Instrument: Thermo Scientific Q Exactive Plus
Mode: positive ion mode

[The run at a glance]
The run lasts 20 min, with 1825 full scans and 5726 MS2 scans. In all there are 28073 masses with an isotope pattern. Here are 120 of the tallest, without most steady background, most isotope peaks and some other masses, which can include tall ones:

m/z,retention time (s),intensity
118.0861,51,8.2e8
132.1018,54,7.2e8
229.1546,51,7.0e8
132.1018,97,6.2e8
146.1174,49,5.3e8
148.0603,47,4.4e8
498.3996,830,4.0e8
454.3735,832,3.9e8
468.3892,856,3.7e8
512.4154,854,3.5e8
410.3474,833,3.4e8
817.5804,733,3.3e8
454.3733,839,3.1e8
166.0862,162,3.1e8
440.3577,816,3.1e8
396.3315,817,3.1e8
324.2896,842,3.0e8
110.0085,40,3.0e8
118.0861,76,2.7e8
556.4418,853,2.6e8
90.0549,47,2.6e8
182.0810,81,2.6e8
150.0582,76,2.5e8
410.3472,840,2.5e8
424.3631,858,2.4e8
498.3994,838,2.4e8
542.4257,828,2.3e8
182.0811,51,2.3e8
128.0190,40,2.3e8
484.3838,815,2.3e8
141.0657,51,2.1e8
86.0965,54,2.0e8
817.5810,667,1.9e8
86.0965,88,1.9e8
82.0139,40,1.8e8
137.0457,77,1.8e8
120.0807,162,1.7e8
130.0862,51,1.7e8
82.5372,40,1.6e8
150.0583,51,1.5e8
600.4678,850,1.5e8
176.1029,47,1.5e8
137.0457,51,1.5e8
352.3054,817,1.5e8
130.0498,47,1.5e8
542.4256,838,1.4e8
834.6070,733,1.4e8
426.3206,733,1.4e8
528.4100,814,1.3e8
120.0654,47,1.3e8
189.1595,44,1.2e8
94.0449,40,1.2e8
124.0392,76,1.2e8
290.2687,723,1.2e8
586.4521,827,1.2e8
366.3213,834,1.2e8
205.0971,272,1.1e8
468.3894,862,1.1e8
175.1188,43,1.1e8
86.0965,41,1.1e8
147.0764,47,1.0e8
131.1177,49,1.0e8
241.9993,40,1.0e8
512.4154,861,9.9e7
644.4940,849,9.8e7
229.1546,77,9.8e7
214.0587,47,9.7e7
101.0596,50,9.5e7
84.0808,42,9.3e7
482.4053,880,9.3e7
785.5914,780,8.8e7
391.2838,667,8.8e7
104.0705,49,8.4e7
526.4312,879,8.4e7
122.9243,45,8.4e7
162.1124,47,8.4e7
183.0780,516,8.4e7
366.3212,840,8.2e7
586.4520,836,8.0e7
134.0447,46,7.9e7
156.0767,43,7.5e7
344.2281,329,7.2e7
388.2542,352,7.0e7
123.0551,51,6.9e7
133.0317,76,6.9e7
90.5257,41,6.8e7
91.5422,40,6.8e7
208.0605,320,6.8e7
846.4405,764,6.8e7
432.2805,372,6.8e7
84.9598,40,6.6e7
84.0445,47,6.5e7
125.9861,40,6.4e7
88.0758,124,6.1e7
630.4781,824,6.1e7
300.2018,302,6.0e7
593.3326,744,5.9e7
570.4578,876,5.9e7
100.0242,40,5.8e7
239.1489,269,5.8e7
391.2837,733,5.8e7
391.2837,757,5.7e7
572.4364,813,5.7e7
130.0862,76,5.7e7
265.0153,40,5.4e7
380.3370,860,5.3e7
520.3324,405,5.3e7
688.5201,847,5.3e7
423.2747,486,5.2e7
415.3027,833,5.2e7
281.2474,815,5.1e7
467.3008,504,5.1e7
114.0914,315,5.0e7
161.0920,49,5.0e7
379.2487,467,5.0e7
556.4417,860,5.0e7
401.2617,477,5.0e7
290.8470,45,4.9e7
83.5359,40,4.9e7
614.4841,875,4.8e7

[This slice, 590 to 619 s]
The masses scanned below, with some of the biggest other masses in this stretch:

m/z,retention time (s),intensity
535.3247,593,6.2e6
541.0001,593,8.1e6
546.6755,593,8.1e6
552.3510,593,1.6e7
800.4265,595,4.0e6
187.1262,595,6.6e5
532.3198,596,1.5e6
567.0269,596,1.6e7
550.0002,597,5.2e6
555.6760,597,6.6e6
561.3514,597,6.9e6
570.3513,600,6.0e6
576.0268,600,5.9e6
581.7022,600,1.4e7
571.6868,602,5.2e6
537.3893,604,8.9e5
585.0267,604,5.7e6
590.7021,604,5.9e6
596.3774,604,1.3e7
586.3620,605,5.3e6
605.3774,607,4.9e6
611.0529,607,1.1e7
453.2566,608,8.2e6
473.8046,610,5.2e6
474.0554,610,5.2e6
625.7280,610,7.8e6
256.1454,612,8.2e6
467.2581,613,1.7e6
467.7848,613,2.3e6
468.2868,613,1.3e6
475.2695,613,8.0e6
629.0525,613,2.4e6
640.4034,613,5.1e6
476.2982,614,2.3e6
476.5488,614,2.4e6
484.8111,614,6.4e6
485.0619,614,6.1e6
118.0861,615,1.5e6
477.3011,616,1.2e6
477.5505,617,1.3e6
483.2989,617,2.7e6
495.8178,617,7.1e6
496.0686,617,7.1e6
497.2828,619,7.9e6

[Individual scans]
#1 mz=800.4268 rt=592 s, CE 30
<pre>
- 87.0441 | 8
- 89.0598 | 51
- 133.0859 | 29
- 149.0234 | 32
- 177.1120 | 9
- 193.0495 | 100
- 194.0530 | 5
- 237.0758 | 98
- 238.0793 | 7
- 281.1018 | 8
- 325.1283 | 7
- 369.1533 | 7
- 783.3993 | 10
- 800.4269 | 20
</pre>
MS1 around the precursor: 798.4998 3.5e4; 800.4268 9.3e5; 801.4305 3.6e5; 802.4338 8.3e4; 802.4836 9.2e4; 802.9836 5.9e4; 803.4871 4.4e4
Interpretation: Tentative composition C36H66NO18+.
Peaks: 800.4269: precursor; 783.3993: C36H63O18+ (loss of NH3); 369.1533: C18H25O8+; 325.1283: C16H21O7+; 281.1018: C14H17O6+; 237.0758: C12H13O5+; 193.0495: C10H9O4+; 177.1120: C8H17O4+; 149.0234: C8H5O3+; 89.0598: C4H9O2+; 87.0441: C4H7O2+

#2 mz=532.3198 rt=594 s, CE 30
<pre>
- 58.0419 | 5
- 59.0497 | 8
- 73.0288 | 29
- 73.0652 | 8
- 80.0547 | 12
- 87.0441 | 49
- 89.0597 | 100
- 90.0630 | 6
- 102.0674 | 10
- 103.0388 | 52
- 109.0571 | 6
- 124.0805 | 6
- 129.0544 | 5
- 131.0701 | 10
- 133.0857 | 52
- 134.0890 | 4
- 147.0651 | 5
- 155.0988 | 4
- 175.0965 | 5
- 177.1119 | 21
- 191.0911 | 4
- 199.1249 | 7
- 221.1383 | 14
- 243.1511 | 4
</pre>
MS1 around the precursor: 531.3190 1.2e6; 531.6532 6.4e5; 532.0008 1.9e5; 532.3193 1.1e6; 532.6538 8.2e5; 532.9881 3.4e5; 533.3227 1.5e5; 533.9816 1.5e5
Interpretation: By mass alone: 131.0701 C6H11O3+, 103.0388 C4H7O3+, 89.0597 C4H9O2+, 87.0441 C4H7O2+, 73.0652 C4H9O+, 73.0288 C3H5O2+, 59.0497 C3H7O+. Commonly read as 89.0597 (polyethylene glycol unit), though other structures fit. No formula scored well. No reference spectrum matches. The spectrum may be mixed.

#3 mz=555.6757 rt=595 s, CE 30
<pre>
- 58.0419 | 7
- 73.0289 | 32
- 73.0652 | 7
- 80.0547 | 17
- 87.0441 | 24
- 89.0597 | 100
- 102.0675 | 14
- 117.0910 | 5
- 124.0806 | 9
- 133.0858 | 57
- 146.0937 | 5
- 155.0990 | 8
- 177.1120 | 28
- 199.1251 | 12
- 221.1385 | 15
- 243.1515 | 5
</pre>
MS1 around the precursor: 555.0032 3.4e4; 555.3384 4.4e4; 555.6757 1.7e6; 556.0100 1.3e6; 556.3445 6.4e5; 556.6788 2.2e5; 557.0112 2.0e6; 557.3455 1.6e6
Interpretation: Likely multiply charged ion. Another ion of the same compound would help confirm this. The spectrum may be mixed.

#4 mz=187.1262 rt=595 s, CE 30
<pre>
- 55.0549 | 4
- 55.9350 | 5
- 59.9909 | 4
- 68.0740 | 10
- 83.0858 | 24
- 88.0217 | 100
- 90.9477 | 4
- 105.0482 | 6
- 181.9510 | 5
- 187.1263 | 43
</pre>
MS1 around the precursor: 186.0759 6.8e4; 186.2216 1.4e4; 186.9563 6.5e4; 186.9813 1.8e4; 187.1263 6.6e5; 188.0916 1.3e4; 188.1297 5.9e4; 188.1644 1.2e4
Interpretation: Tentatively 3-cyclohexyl-1,1-dimethylthiourea, CN(C)C(=S)NC1CCCCC1 or a related isomer (C9H18N2S, [M+H]+).
Ranked candidates for C9H18N2S [M+H]+: 3-cyclohexyl-1,1-dimethylthiourea, CN(C)C(=S)NC1CCCCC1, p=46%; not listed, p=54%
Peaks: 187.1263: precursor; 105.0482: C3H9N2S+ (loss of C6H10); 88.0217: C3H6NS+ (loss of C6H13N); 83.0858: C6H11+ (loss of C3H8N2S); 59.9909: CH2NS+ (loss of C8H17N); 55.0549: C4H7+ (loss of C5H12N2S)

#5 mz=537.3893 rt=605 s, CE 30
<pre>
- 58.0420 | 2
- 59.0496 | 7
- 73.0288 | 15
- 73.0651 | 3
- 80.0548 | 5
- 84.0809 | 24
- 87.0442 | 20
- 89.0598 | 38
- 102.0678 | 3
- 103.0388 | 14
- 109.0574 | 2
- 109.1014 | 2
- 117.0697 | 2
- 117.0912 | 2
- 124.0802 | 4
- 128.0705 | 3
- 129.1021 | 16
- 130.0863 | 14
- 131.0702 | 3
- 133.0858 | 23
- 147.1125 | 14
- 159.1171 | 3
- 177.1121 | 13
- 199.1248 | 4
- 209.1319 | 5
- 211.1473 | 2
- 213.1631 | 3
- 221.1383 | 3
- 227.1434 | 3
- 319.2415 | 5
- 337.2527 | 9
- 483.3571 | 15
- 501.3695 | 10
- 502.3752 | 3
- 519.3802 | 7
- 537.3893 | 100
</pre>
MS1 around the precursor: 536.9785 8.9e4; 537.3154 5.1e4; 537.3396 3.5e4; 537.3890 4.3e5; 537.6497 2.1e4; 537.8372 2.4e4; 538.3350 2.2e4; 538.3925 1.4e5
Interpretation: Tentative composition C30H53N2O6+. This spectrum alone may not be enough to confirm it.
Peaks: 537.3893: precursor; 519.3802: C30H51N2O5+ (loss of H2O); 501.3695: C30H49N2O4+ (loss of 2 H2O); 483.3571: C30H47N2O3+ (loss of 3 H2O); 227.1434: C16H19O+; 213.1631: C16H21+; 211.1473: C16H19+; 209.1319: C16H17+; 159.1171: C12H15+; 147.1125: C6H15N2O2+; 131.0702: C6H11O3+; 130.0863: C6H12NO2+; 129.1021: C6H13N2O+; 128.0705: C6H10NO2+; 117.0912: C6H13O2+; 117.0697: C9H9+; 109.1014: C8H13+; 103.0388: C4H7O3+; 87.0442: C4H7O2+; 84.0809: C5H10N+; 73.0651: C4H9O+; 73.0288: C3H5O2+; 59.0496: C3H7O+

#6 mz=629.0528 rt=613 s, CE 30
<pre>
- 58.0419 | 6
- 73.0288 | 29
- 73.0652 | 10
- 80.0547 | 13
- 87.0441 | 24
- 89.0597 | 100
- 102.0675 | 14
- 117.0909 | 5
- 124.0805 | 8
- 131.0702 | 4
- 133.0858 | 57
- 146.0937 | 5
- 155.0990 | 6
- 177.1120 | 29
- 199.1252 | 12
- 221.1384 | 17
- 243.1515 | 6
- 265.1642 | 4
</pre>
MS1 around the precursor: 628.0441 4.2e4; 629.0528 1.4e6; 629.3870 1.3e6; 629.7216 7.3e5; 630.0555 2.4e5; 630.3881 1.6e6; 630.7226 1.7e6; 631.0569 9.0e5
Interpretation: By mass alone: 117.0909 C6H13O2+, 89.0597 C4H9O2+, 87.0441 C4H7O2+, 73.0652 C4H9O+, 73.0288 C3H5O2+. Commonly read as 89.0597 (polyethylene glycol unit), though other structures fit. No formula scored well. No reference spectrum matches. The spectrum may be mixed.

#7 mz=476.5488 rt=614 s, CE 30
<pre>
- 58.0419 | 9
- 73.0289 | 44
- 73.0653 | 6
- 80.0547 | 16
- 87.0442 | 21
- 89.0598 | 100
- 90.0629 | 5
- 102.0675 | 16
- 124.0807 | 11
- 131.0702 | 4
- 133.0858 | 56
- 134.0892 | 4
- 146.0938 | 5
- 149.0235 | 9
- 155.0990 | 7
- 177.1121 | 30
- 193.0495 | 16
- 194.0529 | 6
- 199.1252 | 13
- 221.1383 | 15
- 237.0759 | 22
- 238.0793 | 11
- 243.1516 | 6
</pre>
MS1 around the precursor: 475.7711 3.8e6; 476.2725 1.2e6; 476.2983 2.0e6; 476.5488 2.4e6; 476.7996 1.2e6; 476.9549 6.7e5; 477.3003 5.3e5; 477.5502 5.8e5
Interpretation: By mass alone: 89.0598 C4H9O2+, 87.0442 C4H7O2+, 73.0653 C4H9O+, 73.0289 C3H5O2+. Commonly read as 89.0598 (polyethylene glycol unit), though other structures fit. No formula scored well. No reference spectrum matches. The spectrum may be mixed.

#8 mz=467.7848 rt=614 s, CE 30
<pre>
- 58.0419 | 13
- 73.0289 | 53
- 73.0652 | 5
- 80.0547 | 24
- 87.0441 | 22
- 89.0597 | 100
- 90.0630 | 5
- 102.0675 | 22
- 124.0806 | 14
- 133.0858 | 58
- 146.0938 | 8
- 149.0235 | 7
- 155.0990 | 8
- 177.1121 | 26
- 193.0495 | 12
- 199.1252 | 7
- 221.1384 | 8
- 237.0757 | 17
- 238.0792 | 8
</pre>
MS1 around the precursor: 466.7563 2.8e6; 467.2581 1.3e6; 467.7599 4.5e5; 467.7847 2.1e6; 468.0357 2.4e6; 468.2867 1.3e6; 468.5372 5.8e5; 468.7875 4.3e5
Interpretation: By mass alone: 89.0597 C4H9O2+, 87.0441 C4H7O2+, 73.0289 C3H5O2+. Commonly read as 89.0597 (polyethylene glycol unit), though other structures fit. No formula scored well. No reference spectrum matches. The spectrum may be mixed.

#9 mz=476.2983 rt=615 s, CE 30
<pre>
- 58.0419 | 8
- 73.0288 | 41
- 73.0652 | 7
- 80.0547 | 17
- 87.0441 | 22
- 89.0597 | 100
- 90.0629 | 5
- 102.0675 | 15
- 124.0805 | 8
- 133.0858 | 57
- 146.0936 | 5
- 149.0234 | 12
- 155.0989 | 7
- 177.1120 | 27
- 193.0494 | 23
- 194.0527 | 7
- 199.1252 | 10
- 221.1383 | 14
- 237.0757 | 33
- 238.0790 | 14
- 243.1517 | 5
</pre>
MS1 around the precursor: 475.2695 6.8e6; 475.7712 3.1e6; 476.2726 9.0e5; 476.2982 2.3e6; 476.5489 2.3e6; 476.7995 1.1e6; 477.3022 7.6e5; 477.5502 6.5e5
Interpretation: By mass alone: 89.0597 C4H9O2+, 87.0441 C4H7O2+, 73.0652 C4H9O+, 73.0288 C3H5O2+. Commonly read as 89.0597 (polyethylene glycol unit), though other structures fit. No formula scored well. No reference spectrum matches. The spectrum may be mixed.

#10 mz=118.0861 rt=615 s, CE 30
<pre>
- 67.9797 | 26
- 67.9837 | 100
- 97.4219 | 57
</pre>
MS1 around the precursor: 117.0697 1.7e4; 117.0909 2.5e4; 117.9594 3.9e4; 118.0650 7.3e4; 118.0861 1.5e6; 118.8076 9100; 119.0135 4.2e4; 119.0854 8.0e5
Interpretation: Tentative composition C5H12NO2+. A better scan would help confirm this. Much of the strong signal is not assigned to this ion.

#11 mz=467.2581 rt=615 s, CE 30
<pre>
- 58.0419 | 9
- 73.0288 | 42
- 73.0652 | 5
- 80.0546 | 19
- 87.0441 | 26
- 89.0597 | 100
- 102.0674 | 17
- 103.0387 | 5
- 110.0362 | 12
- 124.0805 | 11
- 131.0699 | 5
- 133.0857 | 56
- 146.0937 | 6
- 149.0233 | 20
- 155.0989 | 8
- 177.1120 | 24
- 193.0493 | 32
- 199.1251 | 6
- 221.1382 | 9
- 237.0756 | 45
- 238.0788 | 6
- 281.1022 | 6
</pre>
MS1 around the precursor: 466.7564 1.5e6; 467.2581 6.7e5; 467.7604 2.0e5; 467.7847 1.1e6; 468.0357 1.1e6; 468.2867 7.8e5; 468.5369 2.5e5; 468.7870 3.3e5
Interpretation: By mass alone: 103.0387 C4H7O3+, 89.0597 C4H9O2+, 87.0441 C4H7O2+, 73.0288 C3H5O2+. Commonly read as 89.0597 (polyethylene glycol unit), though other structures fit. Candidate ion formulas, none certain: C22H44O6PS+ 0.09. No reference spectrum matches. The spectrum may be mixed.

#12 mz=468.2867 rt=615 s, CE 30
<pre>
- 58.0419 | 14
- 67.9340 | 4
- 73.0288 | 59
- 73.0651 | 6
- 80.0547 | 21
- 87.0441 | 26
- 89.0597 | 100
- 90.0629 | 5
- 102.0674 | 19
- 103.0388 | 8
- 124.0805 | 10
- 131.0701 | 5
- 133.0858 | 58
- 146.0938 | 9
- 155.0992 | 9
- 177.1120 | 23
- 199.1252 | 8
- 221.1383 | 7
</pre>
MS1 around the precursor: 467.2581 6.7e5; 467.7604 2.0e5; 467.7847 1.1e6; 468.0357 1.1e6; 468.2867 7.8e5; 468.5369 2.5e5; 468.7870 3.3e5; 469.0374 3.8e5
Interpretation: By mass alone: 103.0388 C4H7O3+, 89.0597 C4H9O2+, 87.0441 C4H7O2+, 73.0651 C4H9O+, 73.0288 C3H5O2+. Commonly read as 89.0597 (polyethylene glycol unit), though other structures fit. Candidate ion formulas, none certain: C25H43NO5P+ 0.14. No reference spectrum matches. The spectrum may be mixed.

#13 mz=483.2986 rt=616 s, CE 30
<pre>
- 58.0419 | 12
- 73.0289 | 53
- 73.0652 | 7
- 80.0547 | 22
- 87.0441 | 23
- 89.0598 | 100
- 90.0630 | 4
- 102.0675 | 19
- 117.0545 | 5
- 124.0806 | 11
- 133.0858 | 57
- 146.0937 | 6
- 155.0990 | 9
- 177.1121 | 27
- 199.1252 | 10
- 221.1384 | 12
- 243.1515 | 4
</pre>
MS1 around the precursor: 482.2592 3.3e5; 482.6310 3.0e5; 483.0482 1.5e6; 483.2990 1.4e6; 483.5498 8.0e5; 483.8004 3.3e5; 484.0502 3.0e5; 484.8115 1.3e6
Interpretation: By mass alone: 89.0598 C4H9O2+, 87.0441 C4H7O2+, 73.0652 C4H9O+, 73.0289 C3H5O2+. Commonly read as 89.0598 (polyethylene glycol unit), though other structures fit. Candidate ion formulas, none certain: C23H49O6P2+ 0.14. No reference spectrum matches. The spectrum may be mixed.

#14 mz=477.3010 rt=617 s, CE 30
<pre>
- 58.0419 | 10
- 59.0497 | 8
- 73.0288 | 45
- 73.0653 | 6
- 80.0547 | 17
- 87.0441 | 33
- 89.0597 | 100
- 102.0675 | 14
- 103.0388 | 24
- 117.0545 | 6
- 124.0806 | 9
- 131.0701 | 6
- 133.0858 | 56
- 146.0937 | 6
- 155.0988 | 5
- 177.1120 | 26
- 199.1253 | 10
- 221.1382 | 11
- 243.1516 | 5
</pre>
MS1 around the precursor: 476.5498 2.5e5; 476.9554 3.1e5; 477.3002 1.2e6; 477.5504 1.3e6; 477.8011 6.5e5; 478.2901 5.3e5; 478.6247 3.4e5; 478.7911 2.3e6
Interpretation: By mass alone: 131.0701 C6H11O3+, 117.0545 C5H9O3+, 103.0388 C4H7O3+, 89.0597 C4H9O2+, 87.0441 C4H7O2+, 73.0653 C4H9O+, 73.0288 C3H5O2+, 59.0497 C3H7O+. Commonly read as 89.0597 (polyethylene glycol unit), though other structures fit. No formula scored well. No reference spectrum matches. The spectrum may be mixed.

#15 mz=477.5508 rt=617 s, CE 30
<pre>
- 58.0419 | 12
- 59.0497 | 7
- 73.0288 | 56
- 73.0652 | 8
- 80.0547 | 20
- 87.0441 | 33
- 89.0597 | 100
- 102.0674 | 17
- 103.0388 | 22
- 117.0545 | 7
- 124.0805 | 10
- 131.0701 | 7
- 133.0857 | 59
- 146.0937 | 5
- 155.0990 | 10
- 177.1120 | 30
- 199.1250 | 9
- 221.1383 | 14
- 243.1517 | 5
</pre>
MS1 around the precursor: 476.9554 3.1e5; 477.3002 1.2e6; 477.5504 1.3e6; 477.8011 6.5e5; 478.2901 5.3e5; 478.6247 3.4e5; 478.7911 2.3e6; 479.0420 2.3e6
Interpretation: By mass alone: 131.0701 C6H11O3+, 117.0545 C5H9O3+, 103.0388 C4H7O3+, 89.0597 C4H9O2+, 87.0441 C4H7O2+, 73.0652 C4H9O+, 73.0288 C3H5O2+, 59.0497 C3H7O+. Commonly read as 89.0597 (polyethylene glycol unit), though other structures fit. No formula scored well. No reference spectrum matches. The spectrum may be mixed.

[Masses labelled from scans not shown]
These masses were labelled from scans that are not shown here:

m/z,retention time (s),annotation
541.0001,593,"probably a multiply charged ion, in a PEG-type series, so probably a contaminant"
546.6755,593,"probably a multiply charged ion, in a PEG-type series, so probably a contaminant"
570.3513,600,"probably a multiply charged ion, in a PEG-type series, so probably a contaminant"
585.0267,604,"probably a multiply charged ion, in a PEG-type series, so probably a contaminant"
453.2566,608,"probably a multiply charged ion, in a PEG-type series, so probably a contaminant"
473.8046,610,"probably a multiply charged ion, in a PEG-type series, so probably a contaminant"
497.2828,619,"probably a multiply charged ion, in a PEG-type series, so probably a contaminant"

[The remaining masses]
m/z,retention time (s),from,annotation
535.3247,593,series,"probably a PEG-type polymer or detergent, in a series with steps of C2H4O"
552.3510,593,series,"probably a PEG-type polymer or detergent, in a series with steps of C2H4O"
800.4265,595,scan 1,"tentatively C36H66NO18+, in a PEG-type series, so probably a contaminant"
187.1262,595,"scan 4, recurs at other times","tentatively 3-cyclohexyl-1,1-dimethylthiourea or an isomer, C9H18N2S [M+H]+ (perhaps background, or a peak's tail)"
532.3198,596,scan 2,no label
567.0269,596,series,"probably a PEG-type polymer or detergent, in a series with steps of C2H4O"
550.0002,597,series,"probably a PEG-type polymer or detergent, in a series with steps of C2H4O"
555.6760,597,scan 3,"probably a multiply charged ion, in a PEG-type series, so probably a contaminant"
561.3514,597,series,"probably a PEG-type polymer or detergent, in a series with steps of C2H4O"
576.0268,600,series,"probably a PEG-type polymer or detergent, in a series with steps of C2H4O"
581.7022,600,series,"probably a PEG-type polymer or detergent, in a series with steps of C2H4O"
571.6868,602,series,"probably a PEG-type polymer or detergent, in a series with steps of C2H4O"
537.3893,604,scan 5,tentatively C30H53N2O6+
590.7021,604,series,"probably a PEG-type polymer or detergent, in a series with steps of C2H4O"
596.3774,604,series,"probably a PEG-type polymer or detergent, in a series with steps of C2H4O"
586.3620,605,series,"probably a PEG-type polymer or detergent, in a series with steps of C2H4O"
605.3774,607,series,"probably a PEG-type polymer or detergent, in a series with steps of C2H4O"
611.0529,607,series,"probably a PEG-type polymer or detergent, in a series with steps of C2H4O"
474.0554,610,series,"probably a PEG-type polymer or detergent, in a series with steps of C2H4O"
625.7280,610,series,"probably a PEG-type polymer or detergent, in a series with steps of C2H4O"
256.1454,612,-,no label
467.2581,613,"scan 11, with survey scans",probably an isotope peak of 466.7564
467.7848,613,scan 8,no label
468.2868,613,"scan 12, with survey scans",probably an isotope peak of 467.7848
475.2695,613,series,"probably a PEG-type polymer or detergent, in a series with steps of C2H4O"
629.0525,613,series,"probably a PEG-type polymer or detergent, in a series with steps of C2H4O"
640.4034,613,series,"probably a PEG-type polymer or detergent, in a series with steps of C2H4O"
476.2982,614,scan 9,no label
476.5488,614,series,"probably a PEG-type polymer or detergent, in a series with steps of C2H4O"
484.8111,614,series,"probably a PEG-type polymer or detergent, in a series with steps of C2H4O"
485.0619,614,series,"probably a PEG-type polymer or detergent, in a series with steps of C2H4O"
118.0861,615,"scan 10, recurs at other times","tentatively C5H12NO2+ (the spectrum may be mixed) (perhaps background, or a peak's tail)"
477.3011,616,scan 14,no label
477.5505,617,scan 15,no label
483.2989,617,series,"probably a PEG-type polymer or detergent, in a series with steps of C2H4O"
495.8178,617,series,"probably a PEG-type polymer or detergent, in a series with steps of C2H4O"
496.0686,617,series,"probably a PEG-type polymer or detergent, in a series with steps of C2H4O"